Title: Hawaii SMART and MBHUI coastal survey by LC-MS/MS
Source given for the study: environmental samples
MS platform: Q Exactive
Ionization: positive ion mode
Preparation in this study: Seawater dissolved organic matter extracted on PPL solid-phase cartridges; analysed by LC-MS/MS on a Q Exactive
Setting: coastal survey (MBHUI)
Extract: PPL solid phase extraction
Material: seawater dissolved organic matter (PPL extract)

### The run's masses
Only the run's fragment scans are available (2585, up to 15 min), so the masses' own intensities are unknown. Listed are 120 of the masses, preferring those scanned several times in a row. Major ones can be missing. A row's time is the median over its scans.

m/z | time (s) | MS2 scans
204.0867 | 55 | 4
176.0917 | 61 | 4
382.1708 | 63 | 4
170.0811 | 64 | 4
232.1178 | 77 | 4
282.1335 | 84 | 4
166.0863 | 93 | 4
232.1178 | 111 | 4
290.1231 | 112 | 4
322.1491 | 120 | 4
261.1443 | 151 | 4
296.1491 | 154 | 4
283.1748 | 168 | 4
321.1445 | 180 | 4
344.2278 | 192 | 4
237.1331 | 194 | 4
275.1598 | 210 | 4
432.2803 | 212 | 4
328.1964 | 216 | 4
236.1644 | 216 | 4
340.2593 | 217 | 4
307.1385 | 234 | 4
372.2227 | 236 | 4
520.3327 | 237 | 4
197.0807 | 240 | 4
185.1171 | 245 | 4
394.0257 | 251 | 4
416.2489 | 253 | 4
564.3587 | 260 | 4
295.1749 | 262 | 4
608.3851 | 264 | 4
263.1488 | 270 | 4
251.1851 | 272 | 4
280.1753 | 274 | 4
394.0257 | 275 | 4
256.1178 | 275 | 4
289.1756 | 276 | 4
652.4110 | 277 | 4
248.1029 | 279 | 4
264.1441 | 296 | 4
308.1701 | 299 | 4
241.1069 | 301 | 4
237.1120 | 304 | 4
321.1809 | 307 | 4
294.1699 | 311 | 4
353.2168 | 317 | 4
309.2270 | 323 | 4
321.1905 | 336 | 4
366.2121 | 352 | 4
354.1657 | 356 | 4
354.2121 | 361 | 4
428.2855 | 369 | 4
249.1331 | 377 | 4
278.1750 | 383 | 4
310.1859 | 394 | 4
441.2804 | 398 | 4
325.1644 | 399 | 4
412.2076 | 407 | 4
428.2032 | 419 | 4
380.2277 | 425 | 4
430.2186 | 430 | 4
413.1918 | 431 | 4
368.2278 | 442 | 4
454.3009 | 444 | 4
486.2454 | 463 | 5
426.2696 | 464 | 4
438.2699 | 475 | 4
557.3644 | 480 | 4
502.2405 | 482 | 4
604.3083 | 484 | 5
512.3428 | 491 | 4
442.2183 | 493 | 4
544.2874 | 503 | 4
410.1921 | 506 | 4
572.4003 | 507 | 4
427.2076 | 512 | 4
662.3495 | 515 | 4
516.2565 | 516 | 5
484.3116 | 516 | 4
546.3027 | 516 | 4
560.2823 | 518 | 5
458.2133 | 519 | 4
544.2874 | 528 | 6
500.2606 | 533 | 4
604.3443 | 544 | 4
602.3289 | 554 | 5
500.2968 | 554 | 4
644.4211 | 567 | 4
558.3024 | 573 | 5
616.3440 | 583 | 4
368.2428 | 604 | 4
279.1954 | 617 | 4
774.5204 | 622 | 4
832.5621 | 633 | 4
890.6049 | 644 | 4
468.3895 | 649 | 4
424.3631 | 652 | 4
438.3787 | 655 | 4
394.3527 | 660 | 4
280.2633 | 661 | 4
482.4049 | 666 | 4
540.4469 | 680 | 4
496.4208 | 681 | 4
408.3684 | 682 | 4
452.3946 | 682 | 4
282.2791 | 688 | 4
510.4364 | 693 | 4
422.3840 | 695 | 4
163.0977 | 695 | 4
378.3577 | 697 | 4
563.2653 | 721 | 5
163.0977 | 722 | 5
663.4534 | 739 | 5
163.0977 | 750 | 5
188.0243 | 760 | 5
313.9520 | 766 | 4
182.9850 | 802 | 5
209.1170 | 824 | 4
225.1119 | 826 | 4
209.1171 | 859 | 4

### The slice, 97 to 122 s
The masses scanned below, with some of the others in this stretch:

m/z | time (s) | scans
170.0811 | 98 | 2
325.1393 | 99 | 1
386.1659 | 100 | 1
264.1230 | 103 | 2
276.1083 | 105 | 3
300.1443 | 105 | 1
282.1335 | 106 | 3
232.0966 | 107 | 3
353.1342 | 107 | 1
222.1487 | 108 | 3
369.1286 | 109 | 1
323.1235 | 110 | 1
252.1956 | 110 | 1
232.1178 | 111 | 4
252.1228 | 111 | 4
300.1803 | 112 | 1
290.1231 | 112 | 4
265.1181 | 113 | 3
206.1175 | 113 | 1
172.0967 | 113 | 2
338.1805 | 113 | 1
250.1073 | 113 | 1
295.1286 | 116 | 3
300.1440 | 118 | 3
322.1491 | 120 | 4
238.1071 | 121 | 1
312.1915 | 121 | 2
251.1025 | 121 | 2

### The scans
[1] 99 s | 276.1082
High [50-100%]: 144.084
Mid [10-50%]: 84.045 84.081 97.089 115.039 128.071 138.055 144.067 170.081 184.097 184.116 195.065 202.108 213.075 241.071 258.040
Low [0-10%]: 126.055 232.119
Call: Mass differences fit H2O + NH3 to 241.071, C2H2O3 to 202.108, C5H8O4 to 144.067. By mass alone: 170.081 C8H12NO3+, 138.055 C7H8NO2+, 128.071 C6H10NO2+, 126.055 C6H8NO2+, 115.039 C5H7O3+, 84.081 C5H10N+, 84.045 C4H6NO+.

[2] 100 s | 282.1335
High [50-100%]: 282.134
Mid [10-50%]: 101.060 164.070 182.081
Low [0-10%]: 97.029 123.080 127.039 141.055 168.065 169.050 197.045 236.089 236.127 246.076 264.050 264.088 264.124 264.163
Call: Composition C14H20NO5+; not identified further.
Peak assignments:
- m/z 97.029 C5H5O2+
- m/z 101.060 C5H9O2+
- m/z 123.080 C8H11O+
- m/z 127.039 C6H7O3+
- m/z 141.055 C7H9O3+
- m/z 164.070 C9H10NO2+
- m/z 168.065 C8H10NO3+
- m/z 169.050 C8H9O4+
- m/z 182.081 C9H12NO3+
- m/z 197.045 C9H9O5+ (C5H11N lost)
- m/z 264.124 C14H18NO4+ (H2O lost)
- m/z 282.134 precursor

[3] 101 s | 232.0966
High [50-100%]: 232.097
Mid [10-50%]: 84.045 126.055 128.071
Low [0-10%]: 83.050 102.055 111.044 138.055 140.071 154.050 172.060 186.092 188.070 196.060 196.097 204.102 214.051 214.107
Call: Composition C13H14NO3+; not identified further.
Peak assignments:
- m/z 83.050 C5H7O+
- m/z 84.045 C4H6NO+
- m/z 102.055 C4H8NO2+
- m/z 111.044 C6H7O2+
- m/z 126.055 C6H8NO2+
- m/z 128.071 C6H10NO2+
- m/z 138.055 C7H8NO2+ (C6H6O lost)
- m/z 140.071 C7H10NO2+ (C6H4O lost)
- m/z 154.050 C7H8NO3+ (C6H6 lost)
- m/z 186.092 C12H12NO+ (CH2O2 lost)
- m/z 188.070 C11H10NO2+ (C2H4O lost)
- m/z 204.102 C12H14NO2+ (CO lost)
- m/z 232.097 precursor

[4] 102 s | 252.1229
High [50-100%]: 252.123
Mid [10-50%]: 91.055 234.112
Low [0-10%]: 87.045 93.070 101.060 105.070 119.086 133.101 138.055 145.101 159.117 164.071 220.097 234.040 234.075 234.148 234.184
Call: Likely formula C13H17NO4 ([M+H]+, ion C13H18NO4+).
Peak assignments:
- m/z 87.045 C4H7O2+
- m/z 91.055 C7H7+
- m/z 93.070 C7H9+
- m/z 101.060 C5H9O2+
- m/z 105.070 C8H9+
- m/z 119.086 C9H11+
- m/z 133.101 C10H13+
- m/z 138.055 C7H8NO2+
- m/z 145.101 C11H13+
- m/z 159.117 C12H15+ (CH3NO4 lost)
- m/z 164.071 C9H10NO2+ (C4H8O2 lost)
- m/z 220.097 C12H14NO3+ (CH4O lost)
- m/z 252.123 precursor

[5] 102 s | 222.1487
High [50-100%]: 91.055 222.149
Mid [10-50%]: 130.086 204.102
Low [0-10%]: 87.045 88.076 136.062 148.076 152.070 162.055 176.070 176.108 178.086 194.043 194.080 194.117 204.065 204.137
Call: Composition C13H20NO2+; not identified further.
Peak assignments:
- m/z 91.055 C7H7+
- m/z 130.086 C6H12NO2+ (C7H8 lost)
- m/z 176.108 C11H14NO+ (C2H6O lost)
- m/z 178.086 C10H12NO2+ (C3H8 lost)
- m/z 222.149 precursor

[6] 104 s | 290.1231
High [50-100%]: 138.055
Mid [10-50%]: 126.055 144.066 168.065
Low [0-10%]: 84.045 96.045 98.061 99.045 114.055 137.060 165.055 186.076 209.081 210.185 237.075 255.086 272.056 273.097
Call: Composition C12H20NO7+; not identified further. Class: Organooxygen compounds.
Peak assignments:
- m/z 84.045 C4H6NO+
- m/z 96.045 C5H6NO+
- m/z 98.061 C5H8NO+
- m/z 114.055 C5H8NO2+
- m/z 126.055 C6H8NO2+
- m/z 138.055 C7H8NO2+
- m/z 144.066 C6H10NO3+
- m/z 165.055 C9H9O3+
- m/z 168.065 C8H10NO3+
- m/z 186.076 C8H12NO4+
- m/z 209.081 C11H13O4+

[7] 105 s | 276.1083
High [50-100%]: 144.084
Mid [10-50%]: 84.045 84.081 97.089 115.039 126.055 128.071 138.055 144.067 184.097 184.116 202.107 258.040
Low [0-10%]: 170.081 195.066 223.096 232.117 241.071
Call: Mass differences fit C5H8O4 to 144.067. By mass alone: 128.071 C6H10NO2+, 126.055 C6H8NO2+, 115.039 C5H7O3+, 84.081 C5H10N+, 84.045 C4H6NO+. Ranked ion formulas (unconfirmed): C12H22NO2S2+, score 0.27.

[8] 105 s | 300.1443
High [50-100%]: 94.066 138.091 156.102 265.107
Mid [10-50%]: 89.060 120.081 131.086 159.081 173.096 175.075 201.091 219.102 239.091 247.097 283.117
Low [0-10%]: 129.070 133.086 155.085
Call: Composition C14H22NO6+; not identified further.
Peak assignments:
- m/z 89.060 C4H9O2+
- m/z 129.070 C10H9+
- m/z 131.086 C10H11+
- m/z 133.086 C6H13O3+
- m/z 155.085 C12H11+
- m/z 156.102 C8H14NO2+
- m/z 159.081 C11H11O+
- m/z 173.096 C12H13O+
- m/z 175.075 C11H11O2+
- m/z 201.091 C13H13O2+
- m/z 219.102 C13H15O3+
- m/z 247.097 C14H15O4+ (2 H2O + NH3 lost)
- m/z 265.107 C14H17O5+ (H2O + NH3 lost)

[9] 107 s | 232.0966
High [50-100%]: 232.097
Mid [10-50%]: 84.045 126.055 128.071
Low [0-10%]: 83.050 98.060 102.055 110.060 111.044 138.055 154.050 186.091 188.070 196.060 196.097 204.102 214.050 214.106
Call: Composition C13H14NO3+; not identified further.
Peak assignments:
- m/z 83.050 C5H7O+
- m/z 84.045 C4H6NO+
- m/z 98.060 C5H8NO+
- m/z 102.055 C4H8NO2+
- m/z 110.060 C6H8NO+
- m/z 111.044 C6H7O2+
- m/z 126.055 C6H8NO2+
- m/z 128.071 C6H10NO2+
- m/z 138.055 C7H8NO2+ (C6H6O lost)
- m/z 154.050 C7H8NO3+ (C6H6 lost)
- m/z 186.091 C12H12NO+ (CH2O2 lost)
- m/z 188.070 C11H10NO2+ (C2H4O lost)
- m/z 204.102 C12H14NO2+ (CO lost)
- m/z 232.097 precursor

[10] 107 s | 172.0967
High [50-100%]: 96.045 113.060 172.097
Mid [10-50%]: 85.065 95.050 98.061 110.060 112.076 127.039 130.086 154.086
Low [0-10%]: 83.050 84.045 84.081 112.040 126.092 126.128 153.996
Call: Composition C8H14NO3+; not identified further.
Peak assignments:
- m/z 83.050 C5H7O+ (C3H7NO2 lost)
- m/z 84.045 C4H6NO+ (C4H8O2 lost)
- m/z 84.081 C5H10N+ (C3H4O3 lost)
- m/z 85.065 C5H9O+ (C3H5NO2 lost)
- m/z 95.050 C6H7O+ (C2H7NO2 lost)
- m/z 96.045 C5H6NO+ (C3H8O2 lost)
- m/z 98.061 C5H8NO+ (C3H6O2 lost)
- m/z 110.060 C6H8NO+ (C2H6O2 lost)
- m/z 112.040 C5H6NO2+ (C3H8O lost)
- m/z 112.076 C6H10NO+ (C2H4O2 lost)
- m/z 113.060 C6H9O2+ (C2H5NO lost)
- m/z 126.092 C7H12NO+ (CH2O2 lost)
- m/z 127.039 C6H7O3+ (C2H7N lost)
- m/z 130.086 C6H12NO2+ (C2H2O lost)
- m/z 154.086 C8H12NO2+ (H2O lost)
- m/z 172.097 precursor

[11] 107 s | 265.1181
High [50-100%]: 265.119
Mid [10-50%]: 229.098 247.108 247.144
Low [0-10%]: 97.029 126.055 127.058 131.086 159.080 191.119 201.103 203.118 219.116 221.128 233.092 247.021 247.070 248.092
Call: Composition C13H17N2O4+; not identified further.
Peak assignments:
- m/z 97.029 C5H5O2+
- m/z 126.055 C6H8NO2+
- m/z 131.086 C10H11+
- m/z 159.080 C11H11O+
- m/z 191.119 C11H15N2O+ (C2H2O3 lost)
- m/z 201.103 C12H13N2O+ (CH2O2 + H2O lost)
- m/z 203.118 C12H15N2O+ (CH2O3 lost)
- m/z 229.098 C13H13N2O2+ (2 H2O lost)
- m/z 233.092 C12H13N2O3+ (CH4O lost)
- m/z 247.108 C13H15N2O3+ (H2O lost)
- m/z 248.092 C13H14NO4+ (NH3 lost)
- m/z 265.119 precursor

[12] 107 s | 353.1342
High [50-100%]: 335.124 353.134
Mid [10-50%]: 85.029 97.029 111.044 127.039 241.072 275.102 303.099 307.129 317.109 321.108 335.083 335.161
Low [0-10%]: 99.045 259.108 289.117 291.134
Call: Composition C16H21N2O7+; not identified further.
Peak assignments:
- m/z 85.029 C4H5O2+
- m/z 97.029 C5H5O2+
- m/z 99.045 C5H7O2+
- m/z 111.044 C6H7O2+
- m/z 127.039 C6H7O3+
- m/z 241.072 C11H13O6+
- m/z 259.108 C14H15N2O3+ (C2H6O4 lost)
- m/z 289.117 C12H19NO7+•
- m/z 291.134 C15H19N2O4+ (CH2O3 lost)
- m/z 303.099 C15H15N2O5+
- m/z 307.129 C15H19N2O5+ (CH2O2 lost)
- m/z 321.108 C15H17N2O6+ (CH4O lost)
- m/z 353.134 precursor

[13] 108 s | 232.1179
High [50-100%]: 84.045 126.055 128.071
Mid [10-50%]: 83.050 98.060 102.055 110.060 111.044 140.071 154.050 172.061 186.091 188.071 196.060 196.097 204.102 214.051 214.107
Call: Composition C10H18NO5+; not identified further.
Peak assignments:
- m/z 83.050 C5H7O+
- m/z 84.045 C4H6NO+
- m/z 98.060 C5H8NO+
- m/z 102.055 C4H8NO2+
- m/z 110.060 C6H8NO+
- m/z 111.044 C6H7O2+
- m/z 126.055 C6H8NO2+
- m/z 128.071 C6H10NO2+
- m/z 140.071 C7H10NO2+ (C3H8O3 lost)
- m/z 154.050 C7H8NO3+
- m/z 172.061 C7H10NO4+ (C3H8O lost)
- m/z 196.097 C10H14NO3+ (2 H2O lost)

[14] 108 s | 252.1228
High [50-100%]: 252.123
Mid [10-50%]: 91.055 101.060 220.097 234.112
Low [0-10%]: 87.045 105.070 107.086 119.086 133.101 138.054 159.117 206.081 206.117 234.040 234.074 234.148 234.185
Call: Likely formula C13H17NO4 ([M+H]+, ion C13H18NO4+).
Peak assignments:
- m/z 87.045 C4H7O2+
- m/z 91.055 C7H7+
- m/z 101.060 C5H9O2+
- m/z 105.070 C8H9+
- m/z 107.086 C8H11+
- m/z 119.086 C9H11+
- m/z 133.101 C10H13+
- m/z 138.054 C7H8NO2+
- m/z 159.117 C12H15+ (CH3NO4 lost)
- m/z 206.081 C11H12NO3+ (C2H6O lost)
- m/z 220.097 C12H14NO3+ (CH4O lost)
- m/z 252.123 precursor

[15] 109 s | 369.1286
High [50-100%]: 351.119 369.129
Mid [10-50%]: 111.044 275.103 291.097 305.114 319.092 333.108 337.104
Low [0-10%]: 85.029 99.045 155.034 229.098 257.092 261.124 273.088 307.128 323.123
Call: Likely formula C16H20N2O8 ([M+H]+, ion C16H21N2O8+).
Peak assignments:
- m/z 85.029 C4H5O2+
- m/z 99.045 C5H7O2+
- m/z 111.044 C6H7O2+
- m/z 155.034 C7H7O4+
- m/z 229.098 C13H13N2O2+
- m/z 257.092 C14H13N2O3+
- m/z 261.124 C14H17N2O3+
- m/z 273.088 C14H13N2O4+
- m/z 275.103 C14H15N2O4+ (C2H6O4 lost)
- m/z 305.114 C15H17N2O5+ (CH2O2 + H2O lost)
- m/z 337.104 C15H17N2O7+ (CH4O lost)
- m/z 351.119 C16H19N2O7+ (H2O lost)
- m/z 369.129 precursor

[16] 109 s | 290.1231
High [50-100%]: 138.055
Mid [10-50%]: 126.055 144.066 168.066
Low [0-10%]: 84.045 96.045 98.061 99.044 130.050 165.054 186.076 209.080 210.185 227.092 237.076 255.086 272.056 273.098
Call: Composition C12H20NO7+; not identified further. Class: Organooxygen compounds.
Peak assignments:
- m/z 84.045 C4H6NO+
- m/z 96.045 C5H6NO+
- m/z 98.061 C5H8NO+
- m/z 126.055 C6H8NO2+
- m/z 138.055 C7H8NO2+
- m/z 144.066 C6H10NO3+
- m/z 168.066 C8H10NO3+
- m/z 186.076 C8H12NO4+

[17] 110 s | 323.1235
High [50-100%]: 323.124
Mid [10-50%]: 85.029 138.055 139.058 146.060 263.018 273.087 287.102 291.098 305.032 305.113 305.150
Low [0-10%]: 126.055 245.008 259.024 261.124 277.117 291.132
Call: Likely formula C15H18N2O6 ([M+H]+, ion C15H19N2O6+).
Peak assignments:
- m/z 85.029 C4H5O2+
- m/z 126.055 C6H8NO2+
- m/z 138.055 C7H8NO2+
- m/z 146.060 C9H8NO+
- m/z 261.124 C14H17N2O3+ (CH2O3 lost)
- m/z 273.087 C14H13N2O4+
- m/z 291.098 C14H15N2O5+ (CH4O lost)
- m/z 305.113 C15H17N2O5+ (H2O lost)
- m/z 323.124 precursor

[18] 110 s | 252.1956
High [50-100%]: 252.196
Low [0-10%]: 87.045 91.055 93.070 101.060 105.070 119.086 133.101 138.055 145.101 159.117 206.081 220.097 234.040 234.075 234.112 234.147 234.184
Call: Composition C15H26NO2+; not identified further.
Peak assignments:
- m/z 87.045 C4H7O2+
- m/z 91.055 C7H7+
- m/z 93.070 C7H9+
- m/z 101.060 C5H9O2+
- m/z 105.070 C8H9+
- m/z 119.086 C9H11+
- m/z 133.101 C10H13+
- m/z 138.055 C7H8NO2+
- m/z 159.117 C12H15+
- m/z 252.196 precursor

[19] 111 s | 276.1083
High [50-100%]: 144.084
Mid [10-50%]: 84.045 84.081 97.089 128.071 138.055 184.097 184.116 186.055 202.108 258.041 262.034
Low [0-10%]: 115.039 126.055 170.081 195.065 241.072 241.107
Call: Mass differences fit C2H2O3 to 202.108. By mass alone: 170.081 C8H12NO3+, 138.055 C7H8NO2+, 128.071 C6H10NO2+, 126.055 C6H8NO2+, 115.039 C5H7O3+, 84.081 C5H10N+, 84.045 C4H6NO+.

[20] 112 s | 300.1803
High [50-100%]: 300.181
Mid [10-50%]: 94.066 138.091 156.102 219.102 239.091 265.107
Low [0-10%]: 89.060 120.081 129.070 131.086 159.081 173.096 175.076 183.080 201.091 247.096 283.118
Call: Composition C15H26NO5+; not identified further.
Peak assignments:
- m/z 89.060 C4H9O2+
- m/z 94.066 C6H8N+
- m/z 120.081 C8H10N+
- m/z 129.070 C10H9+
- m/z 131.086 C10H11+
- m/z 138.091 C8H12NO+
- m/z 156.102 C8H14NO2+
- m/z 159.081 C11H11O+
- m/z 173.096 C12H13O+
- m/z 183.080 C13H11O+
- m/z 201.091 C13H13O2+
- m/z 219.102 C13H15O3+
- m/z 300.181 precursor

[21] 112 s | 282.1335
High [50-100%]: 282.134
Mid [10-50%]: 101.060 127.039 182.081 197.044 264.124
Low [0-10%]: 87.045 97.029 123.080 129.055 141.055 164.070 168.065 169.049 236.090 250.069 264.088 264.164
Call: Composition C14H20NO5+; not identified further.
Peak assignments:
- m/z 87.045 C4H7O2+
- m/z 97.029 C5H5O2+
- m/z 101.060 C5H9O2+
- m/z 123.080 C8H11O+
- m/z 127.039 C6H7O3+
- m/z 129.055 C6H9O3+
- m/z 141.055 C7H9O3+
- m/z 164.070 C9H10NO2+
- m/z 168.065 C8H10NO3+
- m/z 169.049 C8H9O4+
- m/z 182.081 C9H12NO3+
- m/z 197.044 C9H9O5+ (C5H11N lost)
- m/z 264.124 C14H18NO4+ (H2O lost)
- m/z 282.134 precursor

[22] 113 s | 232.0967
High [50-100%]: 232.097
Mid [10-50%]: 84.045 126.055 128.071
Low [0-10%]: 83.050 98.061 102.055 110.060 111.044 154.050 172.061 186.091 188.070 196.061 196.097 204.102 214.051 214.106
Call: Composition C13H14NO3+; not identified further.
Peak assignments:
- m/z 83.050 C5H7O+
- m/z 84.045 C4H6NO+
- m/z 98.061 C5H8NO+
- m/z 102.055 C4H8NO2+
- m/z 110.060 C6H8NO+
- m/z 111.044 C6H7O2+
- m/z 126.055 C6H8NO2+
- m/z 128.071 C6H10NO2+
- m/z 154.050 C7H8NO3+ (C6H6 lost)
- m/z 186.091 C12H12NO+ (CH2O2 lost)
- m/z 188.070 C11H10NO2+ (C2H4O lost)
- m/z 204.102 C12H14NO2+ (CO lost)
- m/z 232.097 precursor

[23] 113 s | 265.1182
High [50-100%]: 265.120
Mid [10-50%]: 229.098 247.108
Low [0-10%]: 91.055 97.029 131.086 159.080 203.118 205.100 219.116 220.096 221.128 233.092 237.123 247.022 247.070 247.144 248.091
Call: Composition C13H17N2O4+; not identified further.
Peak assignments:
- m/z 91.055 C7H7+
- m/z 97.029 C5H5O2+
- m/z 131.086 C10H11+
- m/z 159.080 C11H11O+
- m/z 203.118 C12H15N2O+ (CH2O3 lost)
- m/z 229.098 C13H13N2O2+ (2 H2O lost)
- m/z 233.092 C12H13N2O3+ (CH4O lost)
- m/z 237.123 C12H17N2O3+ (CO lost)
- m/z 247.108 C13H15N2O3+ (H2O lost)
- m/z 265.120 precursor

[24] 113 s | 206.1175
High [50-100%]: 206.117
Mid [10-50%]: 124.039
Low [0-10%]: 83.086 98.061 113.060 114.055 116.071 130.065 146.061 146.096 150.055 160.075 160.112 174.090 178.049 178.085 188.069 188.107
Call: Composition C12H16NO2+; not identified further.
Peak assignments:
- m/z 83.086 C6H11+
- m/z 98.061 C5H8NO+
- m/z 113.060 C6H9O2+ (C6H7N lost)
- m/z 114.055 C5H8NO2+ (C7H8 lost)
- m/z 116.071 C5H10NO2+ (C7H6 lost)
- m/z 124.039 C6H6NO2+ (C6H10 lost)
- m/z 130.065 C9H8N+ (C3H8O2 lost)
- m/z 146.061 C9H8NO+ (C3H8O lost)
- m/z 146.096 C10H12N+ (C2H4O2 lost)
- m/z 150.055 C8H8NO2+ (C4H8 lost)
- m/z 206.117 precursor

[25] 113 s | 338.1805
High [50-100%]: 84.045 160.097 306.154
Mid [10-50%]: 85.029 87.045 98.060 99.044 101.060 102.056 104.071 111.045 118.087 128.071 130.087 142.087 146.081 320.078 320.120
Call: Likely formula C14H27NO8 ([M+H]+, ion C14H28NO8+). Class: Organooxygen compounds.
Peak assignments:
- m/z 84.045 C4H6NO+
- m/z 85.029 C4H5O2+
- m/z 87.045 C4H7O2+
- m/z 98.060 C5H8NO+
- m/z 99.044 C5H7O2+
- m/z 101.060 C5H9O2+
- m/z 102.056 C4H8NO2+
- m/z 104.071 C4H10NO2+
- m/z 111.045 C6H7O2+
- m/z 118.087 C5H12NO2+
- m/z 128.071 C6H10NO2+
- m/z 130.087 C6H12NO2+
- m/z 142.087 C7H12NO2+
- m/z 146.081 C6H12NO3+
- m/z 160.097 C7H14NO3+

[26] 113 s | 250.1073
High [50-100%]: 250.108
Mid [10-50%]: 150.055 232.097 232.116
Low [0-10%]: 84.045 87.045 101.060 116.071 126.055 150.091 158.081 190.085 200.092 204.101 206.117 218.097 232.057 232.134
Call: Composition C13H16NO4+; not identified further.
Peak assignments:
- m/z 84.045 C4H6NO+
- m/z 87.045 C4H7O2+
- m/z 101.060 C5H9O2+
- m/z 116.071 C5H10NO2+
- m/z 126.055 C6H8NO2+
- m/z 150.055 C8H8NO2+
- m/z 150.091 C9H12NO+
- m/z 158.081 C7H12NO3+ (C6H4O lost)
- m/z 200.092 C9H14NO4+ (C4H2 lost)
- m/z 232.097 C13H14NO3+ (H2O lost)
- m/z 250.108 precursor

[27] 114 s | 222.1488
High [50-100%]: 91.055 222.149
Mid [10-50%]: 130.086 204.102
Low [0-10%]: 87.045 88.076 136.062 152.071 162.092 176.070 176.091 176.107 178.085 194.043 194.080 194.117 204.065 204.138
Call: Composition C13H20NO2+; not identified further.
Peak assignments:
- m/z 91.055 C7H7+
- m/z 130.086 C6H12NO2+ (C7H8 lost)
- m/z 176.107 C11H14NO+ (C2H6O lost)
- m/z 222.149 precursor

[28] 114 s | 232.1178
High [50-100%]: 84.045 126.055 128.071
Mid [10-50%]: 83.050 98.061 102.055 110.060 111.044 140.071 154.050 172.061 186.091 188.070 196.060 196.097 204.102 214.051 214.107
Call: Composition C10H18NO5+; not identified further.
Peak assignments:
- m/z 83.050 C5H7O+
- m/z 84.045 C4H6NO+
- m/z 98.061 C5H8NO+
- m/z 102.055 C4H8NO2+
- m/z 110.060 C6H8NO+
- m/z 111.044 C6H7O2+
- m/z 126.055 C6H8NO2+
- m/z 128.071 C6H10NO2+
- m/z 140.071 C7H10NO2+ (C3H8O3 lost)
- m/z 154.050 C7H8NO3+
- m/z 172.061 C7H10NO4+ (C3H8O lost)
- m/z 196.097 C10H14NO3+ (2 H2O lost)

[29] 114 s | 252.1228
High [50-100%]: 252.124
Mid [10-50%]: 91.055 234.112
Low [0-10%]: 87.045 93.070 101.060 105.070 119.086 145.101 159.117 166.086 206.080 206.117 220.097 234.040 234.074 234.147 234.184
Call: Likely formula C13H17NO4 ([M+H]+, ion C13H18NO4+).
Peak assignments:
- m/z 87.045 C4H7O2+
- m/z 91.055 C7H7+
- m/z 93.070 C7H9+
- m/z 101.060 C5H9O2+
- m/z 105.070 C8H9+
- m/z 119.086 C9H11+
- m/z 145.101 C11H13+
- m/z 159.117 C12H15+ (CH3NO4 lost)
- m/z 166.086 C9H12NO2+ (C4H6O2 lost)
- m/z 220.097 C12H14NO3+ (CH4O lost)
- m/z 252.124 precursor

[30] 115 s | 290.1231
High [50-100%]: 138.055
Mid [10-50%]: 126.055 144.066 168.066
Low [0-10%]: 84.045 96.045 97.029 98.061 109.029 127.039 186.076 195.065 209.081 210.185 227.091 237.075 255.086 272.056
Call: Composition C12H20NO7+; not identified further.
Peak assignments:
- m/z 84.045 C4H6NO+
- m/z 96.045 C5H6NO+
- m/z 98.061 C5H8NO+
- m/z 126.055 C6H8NO2+
- m/z 138.055 C7H8NO2+
- m/z 144.066 C6H10NO3+
- m/z 168.066 C8H10NO3+
- m/z 186.076 C8H12NO4+
- m/z 255.086 C12H15O6+ (H2O + NH3 lost)
Structure candidates for C12H19NO7 [M+H]+, most likely first:
- C=C(C)C(=O)OC1OC(CO)C(O)C(O)C1NC(C)=O, p=13%
- CC(=O)N(C(=O)C1CC1)C1C(O)OC(CO)C(O)C1O (in silico), p=4%
- C=C(C)C(=O)OCC1OC(O)C(NC(C)=O)C(O)C1O, p=3%
- none of these, p=80%

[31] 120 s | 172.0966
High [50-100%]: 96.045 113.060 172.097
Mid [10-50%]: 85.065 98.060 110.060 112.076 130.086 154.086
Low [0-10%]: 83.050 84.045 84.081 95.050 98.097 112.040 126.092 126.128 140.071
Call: Composition C8H14NO3+; not identified further.
Peak assignments:
- m/z 83.050 C5H7O+ (C3H7NO2 lost)
- m/z 84.045 C4H6NO+ (C4H8O2 lost)
- m/z 84.081 C5H10N+ (C3H4O3 lost)
- m/z 85.065 C5H9O+ (C3H5NO2 lost)
- m/z 95.050 C6H7O+ (C2H7NO2 lost)
- m/z 96.045 C5H6NO+ (C3H8O2 lost)
- m/z 98.060 C5H8NO+ (C3H6O2 lost)
- m/z 98.097 C6H12N+ (C2H2O3 lost)
- m/z 110.060 C6H8NO+ (C2H6O2 lost)
- m/z 112.040 C5H6NO2+ (C3H8O lost)
- m/z 112.076 C6H10NO+ (C2H4O2 lost)
- m/z 113.060 C6H9O2+ (C2H5NO lost)
- m/z 126.092 C7H12NO+ (CH2O2 lost)
- m/z 130.086 C6H12NO2+ (C2H2O lost)
- m/z 140.071 C7H10NO2+ (CH4O lost)
- m/z 154.086 C8H12NO2+ (H2O lost)
- m/z 172.097 precursor

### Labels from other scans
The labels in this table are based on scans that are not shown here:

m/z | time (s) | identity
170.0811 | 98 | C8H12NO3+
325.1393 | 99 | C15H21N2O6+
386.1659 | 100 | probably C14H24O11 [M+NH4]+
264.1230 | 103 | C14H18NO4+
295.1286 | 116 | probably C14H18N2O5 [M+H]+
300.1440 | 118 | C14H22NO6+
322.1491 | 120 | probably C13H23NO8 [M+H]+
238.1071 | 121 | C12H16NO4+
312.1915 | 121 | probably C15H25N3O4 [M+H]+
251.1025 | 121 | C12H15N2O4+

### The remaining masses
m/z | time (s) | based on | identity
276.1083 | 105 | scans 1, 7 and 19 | not assigned
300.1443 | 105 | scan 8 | C14H22NO6+
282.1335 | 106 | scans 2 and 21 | C14H20NO5+
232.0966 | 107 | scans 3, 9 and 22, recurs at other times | C13H14NO3+ (perhaps background, or a peak's tail)
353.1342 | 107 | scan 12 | C16H21N2O7+
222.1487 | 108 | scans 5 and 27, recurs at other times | C13H20NO2+ (perhaps background, or a peak's tail)
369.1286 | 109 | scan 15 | probably C16H20N2O8 [M+H]+
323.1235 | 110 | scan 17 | probably C15H18N2O6 [M+H]+
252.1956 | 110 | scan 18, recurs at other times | C15H26NO2+ (perhaps background, or a peak's tail)
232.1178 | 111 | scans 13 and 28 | C10H18NO5+
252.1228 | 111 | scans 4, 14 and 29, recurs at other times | probably C13H17NO4 [M+H]+ (perhaps background, or a peak's tail)
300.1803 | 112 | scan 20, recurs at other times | C15H26NO5+ (perhaps background, or a peak's tail)
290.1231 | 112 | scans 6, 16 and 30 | C12H20NO7+
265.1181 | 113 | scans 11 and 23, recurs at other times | C13H17N2O4+ (perhaps background, or a peak's tail)
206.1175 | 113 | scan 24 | C12H16NO2+
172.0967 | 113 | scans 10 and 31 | C8H14NO3+
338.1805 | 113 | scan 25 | probably C14H27NO8 [M+H]+
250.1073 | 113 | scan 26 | C13H16NO4+